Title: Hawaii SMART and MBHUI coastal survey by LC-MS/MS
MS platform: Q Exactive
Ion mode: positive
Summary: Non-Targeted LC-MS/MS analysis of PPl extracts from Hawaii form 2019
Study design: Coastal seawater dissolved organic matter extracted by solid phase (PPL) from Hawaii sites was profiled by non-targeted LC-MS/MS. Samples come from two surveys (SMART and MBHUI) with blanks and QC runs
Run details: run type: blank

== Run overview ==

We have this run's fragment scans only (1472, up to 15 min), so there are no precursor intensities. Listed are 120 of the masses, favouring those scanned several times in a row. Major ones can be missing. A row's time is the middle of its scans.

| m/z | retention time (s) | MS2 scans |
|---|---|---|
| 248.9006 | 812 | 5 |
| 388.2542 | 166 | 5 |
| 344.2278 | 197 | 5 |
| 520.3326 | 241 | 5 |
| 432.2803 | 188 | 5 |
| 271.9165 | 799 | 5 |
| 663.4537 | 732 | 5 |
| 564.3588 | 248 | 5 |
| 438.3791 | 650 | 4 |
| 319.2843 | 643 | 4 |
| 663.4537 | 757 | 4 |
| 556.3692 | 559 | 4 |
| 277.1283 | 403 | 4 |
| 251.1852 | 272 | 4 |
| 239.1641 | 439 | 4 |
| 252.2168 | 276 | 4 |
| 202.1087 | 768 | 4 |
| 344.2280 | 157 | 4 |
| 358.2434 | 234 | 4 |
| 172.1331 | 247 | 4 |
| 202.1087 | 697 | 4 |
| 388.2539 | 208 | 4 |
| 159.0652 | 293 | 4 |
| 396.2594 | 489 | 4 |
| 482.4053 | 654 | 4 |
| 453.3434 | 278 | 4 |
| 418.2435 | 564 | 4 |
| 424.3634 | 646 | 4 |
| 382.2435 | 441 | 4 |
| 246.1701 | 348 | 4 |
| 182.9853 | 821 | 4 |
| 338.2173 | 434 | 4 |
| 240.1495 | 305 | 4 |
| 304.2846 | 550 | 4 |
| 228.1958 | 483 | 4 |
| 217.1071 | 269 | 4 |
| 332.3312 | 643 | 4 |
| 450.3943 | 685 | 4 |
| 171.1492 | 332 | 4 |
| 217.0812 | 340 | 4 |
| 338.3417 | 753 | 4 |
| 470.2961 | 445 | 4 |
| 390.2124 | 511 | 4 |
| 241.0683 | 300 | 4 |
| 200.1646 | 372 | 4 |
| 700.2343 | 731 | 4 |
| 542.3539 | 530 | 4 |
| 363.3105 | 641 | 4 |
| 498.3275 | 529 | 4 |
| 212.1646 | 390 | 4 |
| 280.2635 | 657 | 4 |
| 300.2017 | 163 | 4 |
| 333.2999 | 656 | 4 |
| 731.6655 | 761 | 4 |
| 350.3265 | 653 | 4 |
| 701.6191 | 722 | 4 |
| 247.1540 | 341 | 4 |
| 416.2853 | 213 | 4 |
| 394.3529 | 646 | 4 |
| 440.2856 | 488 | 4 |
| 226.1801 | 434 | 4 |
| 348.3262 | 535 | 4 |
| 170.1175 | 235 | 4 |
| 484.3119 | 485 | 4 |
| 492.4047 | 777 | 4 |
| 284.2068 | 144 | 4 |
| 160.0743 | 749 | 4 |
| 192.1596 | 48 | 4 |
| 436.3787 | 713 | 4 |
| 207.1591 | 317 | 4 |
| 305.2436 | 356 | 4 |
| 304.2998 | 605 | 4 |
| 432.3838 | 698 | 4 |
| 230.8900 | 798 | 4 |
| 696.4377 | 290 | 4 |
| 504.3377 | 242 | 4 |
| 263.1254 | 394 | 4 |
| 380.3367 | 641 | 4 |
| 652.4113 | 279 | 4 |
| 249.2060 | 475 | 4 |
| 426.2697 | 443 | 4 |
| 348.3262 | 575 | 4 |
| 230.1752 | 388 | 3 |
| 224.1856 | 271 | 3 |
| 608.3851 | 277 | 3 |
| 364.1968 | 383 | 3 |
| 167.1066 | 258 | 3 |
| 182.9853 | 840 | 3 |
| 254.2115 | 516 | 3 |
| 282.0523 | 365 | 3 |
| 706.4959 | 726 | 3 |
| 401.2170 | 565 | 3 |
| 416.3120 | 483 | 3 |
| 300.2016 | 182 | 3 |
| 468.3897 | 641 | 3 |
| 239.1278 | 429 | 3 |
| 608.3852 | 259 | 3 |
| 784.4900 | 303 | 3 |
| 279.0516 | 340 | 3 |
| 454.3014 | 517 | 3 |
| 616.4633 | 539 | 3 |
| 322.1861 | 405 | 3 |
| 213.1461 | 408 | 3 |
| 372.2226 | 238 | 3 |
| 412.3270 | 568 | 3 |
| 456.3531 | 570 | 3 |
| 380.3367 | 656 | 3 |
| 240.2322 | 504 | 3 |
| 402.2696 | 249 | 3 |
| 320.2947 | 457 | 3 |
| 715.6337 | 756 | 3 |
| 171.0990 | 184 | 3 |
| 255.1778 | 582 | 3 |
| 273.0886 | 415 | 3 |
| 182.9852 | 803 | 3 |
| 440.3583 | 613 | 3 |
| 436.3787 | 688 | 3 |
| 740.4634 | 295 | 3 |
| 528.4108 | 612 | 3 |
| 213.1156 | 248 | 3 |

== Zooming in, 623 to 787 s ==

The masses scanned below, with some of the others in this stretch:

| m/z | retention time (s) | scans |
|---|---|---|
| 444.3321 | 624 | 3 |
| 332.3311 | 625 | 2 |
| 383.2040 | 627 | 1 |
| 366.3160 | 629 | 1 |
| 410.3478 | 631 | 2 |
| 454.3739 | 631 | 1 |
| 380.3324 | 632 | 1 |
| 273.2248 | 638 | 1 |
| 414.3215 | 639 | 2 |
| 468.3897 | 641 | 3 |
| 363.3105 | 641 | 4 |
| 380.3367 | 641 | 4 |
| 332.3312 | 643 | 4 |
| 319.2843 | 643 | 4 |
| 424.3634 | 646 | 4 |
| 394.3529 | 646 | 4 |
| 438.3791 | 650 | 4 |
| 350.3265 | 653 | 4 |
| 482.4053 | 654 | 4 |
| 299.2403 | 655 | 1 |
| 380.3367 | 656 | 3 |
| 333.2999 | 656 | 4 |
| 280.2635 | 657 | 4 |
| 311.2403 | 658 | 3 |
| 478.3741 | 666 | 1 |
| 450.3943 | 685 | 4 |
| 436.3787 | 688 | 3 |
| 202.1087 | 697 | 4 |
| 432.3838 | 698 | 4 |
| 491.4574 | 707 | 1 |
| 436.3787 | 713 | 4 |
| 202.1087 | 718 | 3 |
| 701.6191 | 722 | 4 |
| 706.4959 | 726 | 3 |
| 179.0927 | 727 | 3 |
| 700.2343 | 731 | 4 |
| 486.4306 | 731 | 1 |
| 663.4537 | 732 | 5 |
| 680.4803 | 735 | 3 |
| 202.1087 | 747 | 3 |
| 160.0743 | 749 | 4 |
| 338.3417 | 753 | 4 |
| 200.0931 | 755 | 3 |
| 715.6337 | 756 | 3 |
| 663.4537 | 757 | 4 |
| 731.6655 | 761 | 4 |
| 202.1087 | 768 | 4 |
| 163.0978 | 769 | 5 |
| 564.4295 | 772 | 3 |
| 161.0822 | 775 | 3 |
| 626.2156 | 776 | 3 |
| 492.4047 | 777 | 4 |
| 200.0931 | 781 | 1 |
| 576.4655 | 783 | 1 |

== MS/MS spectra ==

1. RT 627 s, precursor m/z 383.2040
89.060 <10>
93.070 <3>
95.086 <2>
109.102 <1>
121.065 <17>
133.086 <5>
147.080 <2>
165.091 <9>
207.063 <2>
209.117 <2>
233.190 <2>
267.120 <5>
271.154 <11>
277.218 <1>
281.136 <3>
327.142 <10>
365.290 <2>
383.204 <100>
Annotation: [M+Na]+ of C18H32O7; a weak lead is Tributyl citrate, CCCCOC(=O)CC(O)(CC(=O)OCCCC)C(=O)OCCCC or something close to it.
Peak formulas, by exact mass: 383.204: C18H32NaO7+ precursor; 327.142: C14H24NaO7+ (loss of C4H8); 271.154: C14H23O5+ (loss of C4H9NaO2); 267.120: C12H20NaO5+ (loss of C6H12O2); 233.190: C16H25O+; 209.117: C12H17O3+; 207.063: C9H12NaO4+ (loss of C9H20O3); 165.091: C10H13O2+; 147.080: C10H11O+; 133.086: C6H13O3+; 121.065: C8H9O+; 109.102: C8H13+; 95.086: C7H11+; 93.070: C7H9+; 89.060: C4H9O2+
Possible structures for C18H32O7 [M+Na]+ (probability): Tributyl citrate, CCCCOC(=O)CC(O)(CC(=O)OCCCC)C(=O)OCCCC: 0.13; none of these: 0.87

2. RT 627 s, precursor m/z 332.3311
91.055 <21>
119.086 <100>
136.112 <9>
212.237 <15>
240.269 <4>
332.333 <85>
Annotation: Composition C23H42N+; not identified further. Class: Benzene and substituted derivatives.
Peak formulas, by exact mass: 332.333: C23H42N+ precursor; 240.269: C16H34N+ (loss of C7H8); 212.237: C14H30N+ (loss of C9H12); 136.112: C9H14N+ (loss of C14H28); 119.086: C9H11+; 91.055: C7H7+

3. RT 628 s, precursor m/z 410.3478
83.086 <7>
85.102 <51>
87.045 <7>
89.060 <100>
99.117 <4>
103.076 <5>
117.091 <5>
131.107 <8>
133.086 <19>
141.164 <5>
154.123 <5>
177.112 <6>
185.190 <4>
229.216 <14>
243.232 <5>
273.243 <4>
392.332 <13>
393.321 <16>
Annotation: [M+NH4]+ of C21H44O6; a weak lead is 2-[2-[2-[2-(2-undecoxyethoxy)ethoxy]ethoxy]ethoxy]ethanol, CCCCCCCCCCCOCCOCCOCCOCCOCCO or something close to it. Class: Organooxygen compounds.
Peak formulas, by exact mass: 185.190: C12H25O+; 154.123: C9H16NO+; 141.164: C10H21+; 131.107: C7H15O2+; 117.091: C6H13O2+; 103.076: C5H11O2+; 99.117: C7H15+; 87.045: C4H7O2+; 85.102: C6H13+; 83.086: C6H11+

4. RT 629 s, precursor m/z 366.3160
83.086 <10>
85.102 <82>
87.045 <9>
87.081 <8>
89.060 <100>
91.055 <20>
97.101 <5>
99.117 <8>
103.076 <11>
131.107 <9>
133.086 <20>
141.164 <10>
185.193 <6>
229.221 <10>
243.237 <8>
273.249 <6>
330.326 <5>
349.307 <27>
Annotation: Tentative composition C26H40N+. A better scan would help confirm this.

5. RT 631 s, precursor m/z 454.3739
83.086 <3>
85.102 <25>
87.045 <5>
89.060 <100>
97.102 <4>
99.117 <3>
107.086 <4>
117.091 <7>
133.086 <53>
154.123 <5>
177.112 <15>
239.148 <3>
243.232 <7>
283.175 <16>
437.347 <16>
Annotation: [M+NH4]+ of C23H48O7; a weak lead is CCCCCCCCCCCOCCOCCOCCOCCOCCOCCO or something close to it. Class: Organooxygen compounds.
Peak formulas, by exact mass: 283.175: C12H27O7+ (loss of C11H25N); 243.232: C15H31O2+; 177.112: C8H17O4+; 154.123: C9H16NO+; 133.086: C6H13O3+; 117.091: C6H13O2+; 89.060: C4H9O2+; 87.045: C4H7O2+; 85.102: C6H13+

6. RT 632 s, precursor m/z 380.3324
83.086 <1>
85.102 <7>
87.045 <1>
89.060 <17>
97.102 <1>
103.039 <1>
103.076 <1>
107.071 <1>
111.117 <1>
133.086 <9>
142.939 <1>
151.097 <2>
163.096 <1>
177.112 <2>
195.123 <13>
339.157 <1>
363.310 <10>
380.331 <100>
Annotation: Low-mass fragments fit 133.086 C6H13O3+, 107.071 C4H11O3+, 103.039 C4H7O3+, 97.102 C7H13+, 89.060 C4H9O2+, 87.045 C4H7O2+, 85.102 C6H13+.

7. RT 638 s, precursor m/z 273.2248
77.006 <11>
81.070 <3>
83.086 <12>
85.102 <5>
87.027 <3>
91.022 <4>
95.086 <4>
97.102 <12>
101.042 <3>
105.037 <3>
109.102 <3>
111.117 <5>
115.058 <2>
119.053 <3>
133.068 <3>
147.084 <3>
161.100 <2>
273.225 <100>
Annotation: Ion C16H33OS+, likely [M+H]+ of C16H32OS; structure open.
Peak formulas, by exact mass: 273.225: C16H33OS+ precursor; 161.100: C8H17OS+ (loss of C8H16); 147.084: C7H15OS+ (loss of C9H18); 133.068: C6H13OS+ (loss of C10H20); 119.053: C5H11OS+ (loss of C11H22); 115.058: C6H11S+ (loss of C10H22O); 111.117: C8H15+ (loss of C8H18OS); 109.102: C8H13+; 105.037: C4H9OS+ (loss of C12H24); 101.042: C5H9S+ (loss of C11H24O); 97.102: C7H13+ (loss of C9H20OS); 95.086: C7H11+; 91.022: C3H7OS+ (loss of C13H26); 87.027: C4H7S+ (loss of C12H26O); 85.102: C6H13+ (loss of C10H20OS); 83.086: C6H11+ (loss of C10H22OS); 81.070: C6H9+; 77.006: C2H5OS+ (loss of C14H28)

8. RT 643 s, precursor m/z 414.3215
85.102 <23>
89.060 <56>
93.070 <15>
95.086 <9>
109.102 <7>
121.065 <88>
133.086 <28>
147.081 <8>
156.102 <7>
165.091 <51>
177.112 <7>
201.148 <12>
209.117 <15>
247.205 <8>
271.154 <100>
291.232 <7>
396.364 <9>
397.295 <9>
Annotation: Composition C23H44NO5+; not identified further.
Peak formulas, by exact mass: 271.154: C14H23O5+ (loss of C9H21N); 209.117: C12H17O3+; 201.148: C11H21O3+; 165.091: C10H13O2+; 156.102: C8H14NO2+; 147.081: C10H11O+; 121.065: C8H9O+; 109.102: C8H13+; 95.086: C7H11+; 93.070: C7H9+; 85.102: C6H13+

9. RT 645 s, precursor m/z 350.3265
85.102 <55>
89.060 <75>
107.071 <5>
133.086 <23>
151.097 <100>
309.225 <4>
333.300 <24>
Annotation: [M+NH4]+ of C19H40O4; a weak lead is 2-[2-(2-tridecoxyethoxy)ethoxy]ethanol, CCCCCCCCCCCCCOCCOCCOCCO or something close to it. Class: Organooxygen compounds.
Peak formulas, by exact mass: 333.300: C19H41O4+ (loss of NH3); 151.097: C6H15O4+ (loss of C13H29N); 107.071: C4H11O3+; 85.102: C6H13+

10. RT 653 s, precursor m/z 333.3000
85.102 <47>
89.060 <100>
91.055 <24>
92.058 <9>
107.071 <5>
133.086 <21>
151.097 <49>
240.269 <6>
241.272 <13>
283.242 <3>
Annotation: Comes out with scan 9, and the two masses fit one molecule, C19H40O4, as [M+NH4]+ there and [M+H]+ here. So this ion is probably C19H41O4+.
Peak formulas, by exact mass: 151.097: C6H15O4+ (loss of C13H26); 107.071: C4H11O3+; 91.055: C7H7+; 85.102: C6H13+

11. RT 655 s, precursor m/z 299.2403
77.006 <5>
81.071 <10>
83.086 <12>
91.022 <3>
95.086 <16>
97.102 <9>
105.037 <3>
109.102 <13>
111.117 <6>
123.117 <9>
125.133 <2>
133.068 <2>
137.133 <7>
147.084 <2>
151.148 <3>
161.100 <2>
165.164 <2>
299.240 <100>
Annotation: Ion C18H35OS+, likely [M+H]+ of C18H34OS; structure open.
Peak formulas, by exact mass: 299.240: C18H35OS+ precursor; 165.164: C12H21+ (loss of C6H14OS); 161.100: C8H17OS+ (loss of C10H18); 151.148: C11H19+ (loss of C7H16OS); 147.084: C7H15OS+ (loss of C11H20); 137.133: C10H17+ (loss of C8H18OS); 133.068: C6H13OS+ (loss of C12H22); 125.133: C9H17+ (loss of C9H18OS); 123.117: C9H15+ (loss of C9H20OS); 111.117: C8H15+ (loss of C10H20OS); 109.102: C8H13+ (loss of C10H22OS); 105.037: C4H9OS+ (loss of C14H26); 97.102: C7H13+; 95.086: C7H11+; 91.022: C3H7OS+; 83.086: C6H11+; 81.071: C6H9+; 77.006: C2H5OS+

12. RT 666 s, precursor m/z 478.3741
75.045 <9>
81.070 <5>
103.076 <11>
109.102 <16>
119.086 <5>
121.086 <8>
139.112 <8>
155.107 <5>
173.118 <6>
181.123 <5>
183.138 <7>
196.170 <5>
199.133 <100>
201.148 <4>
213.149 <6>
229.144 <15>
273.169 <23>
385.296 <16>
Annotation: Ion C25H52NO7+, likely [M+NH4]+ of C25H48O7; structure open.
Peak formulas, by exact mass: 385.296: C22H41O5+; 229.144: C12H21O4+; 213.149: C12H21O3+; 199.133: C11H19O3+; 196.170: C12H22NO+; 183.138: C11H19O2+; 181.123: C11H17O2+; 173.118: C9H17O3+; 155.107: C9H15O2+; 139.112: C9H15O+; 121.086: C5H13O3+; 119.086: C9H11+; 109.102: C8H13+; 103.076: C5H11O2+; 81.070: C6H9+; 75.045: C3H7O2+

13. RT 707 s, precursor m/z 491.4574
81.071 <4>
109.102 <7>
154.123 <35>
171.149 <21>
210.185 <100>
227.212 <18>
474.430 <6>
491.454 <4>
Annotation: Composition C31H59N2O2+; not identified further.
Peak formulas, by exact mass: 491.454: C31H59N2O2+ precursor; 227.212: C13H27N2O+; 210.185: C13H24NO+; 171.149: C9H19N2O+; 154.123: C9H16NO+; 109.102: C8H13+

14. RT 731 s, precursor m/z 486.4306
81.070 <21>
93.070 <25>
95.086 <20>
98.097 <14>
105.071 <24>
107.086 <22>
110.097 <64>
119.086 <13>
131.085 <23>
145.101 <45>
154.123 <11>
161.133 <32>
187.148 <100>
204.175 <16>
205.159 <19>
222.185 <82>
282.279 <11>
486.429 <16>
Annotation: Composition C32H56NO2+; not identified further.
Peak formulas, by exact mass: 486.429: C32H56NO2+ precursor; 222.185: C14H24NO+; 205.159: C14H21O+; 204.175: C14H22N+; 187.148: C14H19+; 161.133: C12H17+; 154.123: C9H16NO+; 145.101: C11H13+; 131.085: C10H11+; 119.086: C9H11+; 110.097: C7H12N+; 107.086: C8H11+; 105.071: C8H9+; 98.097: C6H12N+; 95.086: C7H11+; 93.070: C7H9+; 81.070: C6H9+

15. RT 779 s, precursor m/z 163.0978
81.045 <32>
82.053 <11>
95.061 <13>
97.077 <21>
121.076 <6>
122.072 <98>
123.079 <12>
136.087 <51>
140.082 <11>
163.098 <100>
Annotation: Composition C8H11N4+; not identified further.
Peak formulas, by exact mass: 163.098: C8H11N4+ precursor; 136.087: C7H10N3+ (loss of HCN); 123.079: C6H9N3+•; 122.072: C6H8N3+ (loss of C2H3N); 121.076: C7H9N2+ (loss of CH2N2); 97.077: C5H9N2+ (loss of C3H2N2); 95.061: C5H7N2+ (loss of C3H4N2); 81.045: C4H5N2+ (loss of C4H6N2)

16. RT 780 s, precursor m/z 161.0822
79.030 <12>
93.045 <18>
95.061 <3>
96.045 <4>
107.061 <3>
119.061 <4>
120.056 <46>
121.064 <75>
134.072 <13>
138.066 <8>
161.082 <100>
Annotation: Composition C8H9N4+; not identified further.
Peak formulas, by exact mass: 161.082: C8H9N4+ precursor; 134.072: C7H8N3+ (loss of HCN); 121.064: C6H7N3+•; 120.056: C6H6N3+ (loss of C2H3N); 119.061: C7H7N2+ (loss of CH2N2); 93.045: C5H5N2+ (loss of C3H4N2); 79.030: C4H3N2+ (loss of C4H6N2)

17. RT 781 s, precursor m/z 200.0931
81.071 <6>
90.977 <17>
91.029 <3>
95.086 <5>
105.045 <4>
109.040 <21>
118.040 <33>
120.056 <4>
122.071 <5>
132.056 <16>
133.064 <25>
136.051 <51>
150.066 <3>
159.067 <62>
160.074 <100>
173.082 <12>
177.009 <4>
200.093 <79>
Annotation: Composition C10H10N5+; not identified further.
Peak formulas, by exact mass: 200.093: C10H10N5+ precursor; 173.082: C9H9N4+ (loss of HCN); 160.074: C8H8N4+•; 159.067: C8H7N4+ (loss of C2H3N); 133.064: C7H7N3+•; 132.056: C7H6N3+ (loss of C3H4N2); 122.071: C6H8N3+ (loss of C4H2N2); 120.056: C6H6N3+ (loss of C4H4N2); 118.040: C6H4N3+ (loss of C4H6N2); 105.045: C6H5N2+ (loss of C4H5N3)

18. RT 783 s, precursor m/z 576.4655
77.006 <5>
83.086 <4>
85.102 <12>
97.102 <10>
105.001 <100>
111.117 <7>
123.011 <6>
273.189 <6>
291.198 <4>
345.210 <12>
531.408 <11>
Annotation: Composition C32H66NO5S+; not identified further. Class: Carboxylic acids and derivatives.
Peak formulas, by exact mass: 531.408: C30H59O5S+ (loss of C2H7N); 273.189: C15H29O2S+; 123.011: C3H7O3S+; 111.117: C8H15+; 105.001: C3H5O2S+; 97.102: C7H13+; 85.102: C6H13+; 83.086: C6H11+; 77.006: C2H5OS+

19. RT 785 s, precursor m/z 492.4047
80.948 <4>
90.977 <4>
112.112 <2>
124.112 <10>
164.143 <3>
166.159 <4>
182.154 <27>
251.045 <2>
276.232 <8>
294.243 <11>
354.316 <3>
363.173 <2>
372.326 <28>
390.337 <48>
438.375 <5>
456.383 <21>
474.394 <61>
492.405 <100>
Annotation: Composition C30H54NO4+; not identified further.
Peak formulas, by exact mass: 492.405: C30H54NO4+ precursor; 474.394: C30H52NO3+ (loss of H2O); 438.375: C30H48NO+ (loss of 3 H2O); 390.337: C25H44NO2+ (loss of C5H10O2); 372.326: C25H42NO+ (loss of C5H12O3); 294.243: C18H32NO2+ (loss of C12H22O2); 276.232: C18H30NO+; 182.154: C11H20NO+; 166.159: C11H20N+; 164.143: C11H18N+; 124.112: C8H14N+

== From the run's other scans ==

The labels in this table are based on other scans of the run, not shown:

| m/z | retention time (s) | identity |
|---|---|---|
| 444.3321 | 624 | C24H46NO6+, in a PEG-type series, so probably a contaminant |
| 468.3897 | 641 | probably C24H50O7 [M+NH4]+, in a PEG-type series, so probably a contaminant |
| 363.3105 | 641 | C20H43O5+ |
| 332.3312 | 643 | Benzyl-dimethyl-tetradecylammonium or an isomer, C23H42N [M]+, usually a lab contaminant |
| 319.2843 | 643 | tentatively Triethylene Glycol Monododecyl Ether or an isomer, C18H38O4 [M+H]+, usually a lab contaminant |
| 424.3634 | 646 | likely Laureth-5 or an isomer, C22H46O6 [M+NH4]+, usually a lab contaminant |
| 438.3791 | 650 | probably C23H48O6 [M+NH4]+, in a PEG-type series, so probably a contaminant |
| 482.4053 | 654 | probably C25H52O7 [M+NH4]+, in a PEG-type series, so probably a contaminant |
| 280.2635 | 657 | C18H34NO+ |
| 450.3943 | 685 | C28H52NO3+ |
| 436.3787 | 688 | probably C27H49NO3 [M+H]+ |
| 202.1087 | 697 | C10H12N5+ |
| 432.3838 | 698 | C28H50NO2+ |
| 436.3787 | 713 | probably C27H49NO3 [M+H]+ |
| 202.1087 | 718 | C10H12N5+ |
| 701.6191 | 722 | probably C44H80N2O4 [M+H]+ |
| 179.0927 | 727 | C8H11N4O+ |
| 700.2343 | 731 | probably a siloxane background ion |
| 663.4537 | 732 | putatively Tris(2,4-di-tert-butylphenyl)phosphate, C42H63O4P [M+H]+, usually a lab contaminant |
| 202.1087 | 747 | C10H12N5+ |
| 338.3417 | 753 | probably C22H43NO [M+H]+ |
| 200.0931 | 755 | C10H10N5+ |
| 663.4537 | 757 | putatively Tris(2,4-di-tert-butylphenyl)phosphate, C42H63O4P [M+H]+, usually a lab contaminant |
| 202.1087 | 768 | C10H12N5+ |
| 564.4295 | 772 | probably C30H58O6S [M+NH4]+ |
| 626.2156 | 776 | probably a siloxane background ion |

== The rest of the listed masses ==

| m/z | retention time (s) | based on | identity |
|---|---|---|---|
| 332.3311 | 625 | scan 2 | C23H42N+ |
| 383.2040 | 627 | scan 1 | tentatively Tributyl citrate or an isomer, C18H32O7 [M+Na]+, usually a lab contaminant |
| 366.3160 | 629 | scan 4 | tentatively C26H40N+ |
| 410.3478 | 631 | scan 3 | tentatively 2-[2-[2-[2-(2-undecoxyethoxy)ethoxy]ethoxy]ethoxy]ethanol or an isomer, C21H44O6 [M+NH4]+, usually a lab contaminant |
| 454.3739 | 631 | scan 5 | tentatively CCCCCCCCCCCOCCOCCOCCOCCOCCOCCO or an isomer, C23H48O7 [M+NH4]+, usually a lab contaminant |
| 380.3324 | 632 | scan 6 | unknown |
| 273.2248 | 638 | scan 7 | probably C16H32OS [M+H]+ |
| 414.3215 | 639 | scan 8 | C23H44NO5+ |
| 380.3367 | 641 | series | likely a PEG-type polymer or detergent, one of a series 44.026 Da apart in neutral mass |
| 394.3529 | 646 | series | likely a PEG-type polymer or detergent, one of a series 44.026 Da apart in neutral mass |
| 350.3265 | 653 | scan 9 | tentatively 2-[2-(2-tridecoxyethoxy)ethoxy]ethanol or an isomer, C19H40O4 [M+NH4]+, usually a lab contaminant |
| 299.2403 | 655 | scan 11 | probably C18H34OS [M+H]+ |
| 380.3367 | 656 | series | likely a PEG-type polymer or detergent, one of a series 44.026 Da apart in neutral mass |
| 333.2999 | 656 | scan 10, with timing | probably [M+H]+ of the molecule that gives 350.3265 (tentatively 2-[2-(2-tridecoxyethoxy)ethoxy]ethanol or an isomer), usually a lab contaminant |
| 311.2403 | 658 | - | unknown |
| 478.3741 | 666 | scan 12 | probably C25H48O7 [M+NH4]+ |
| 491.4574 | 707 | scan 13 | C31H59N2O2+ |
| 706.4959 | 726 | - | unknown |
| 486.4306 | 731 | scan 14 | C32H56NO2+ |
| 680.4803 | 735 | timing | probably [M+NH4]+ of the molecule that gives 663.4537 (putatively Tris(2,4-di-tert-butylphenyl)phosphate), usually a lab contaminant |
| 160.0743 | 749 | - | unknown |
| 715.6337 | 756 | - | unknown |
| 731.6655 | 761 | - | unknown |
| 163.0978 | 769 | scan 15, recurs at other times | C8H11N4+ (perhaps background, or a peak's tail) |
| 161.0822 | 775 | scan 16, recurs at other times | C8H9N4+ (perhaps background, or a peak's tail) |
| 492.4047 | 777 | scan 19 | C30H54NO4+ |
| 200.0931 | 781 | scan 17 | C10H10N5+ |
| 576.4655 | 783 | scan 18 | C32H66NO5S+ |

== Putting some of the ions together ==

- At 653 s, 2 masses probably come from one molecule, tentatively 2-[2-(2-tridecoxyethoxy)ethoxy]ethanol or an isomer (C19H40O4), usually a lab contaminant: 350.3265 [M+NH4]+ and 333.2999 [M+H]+.
- At 732 s, 2 masses probably come from one molecule, putatively Tris(2,4-di-tert-butylphenyl)phosphate (C42H63O4P), usually a lab contaminant: 663.4537 [M+H]+ and 680.4803 [M+NH4]+.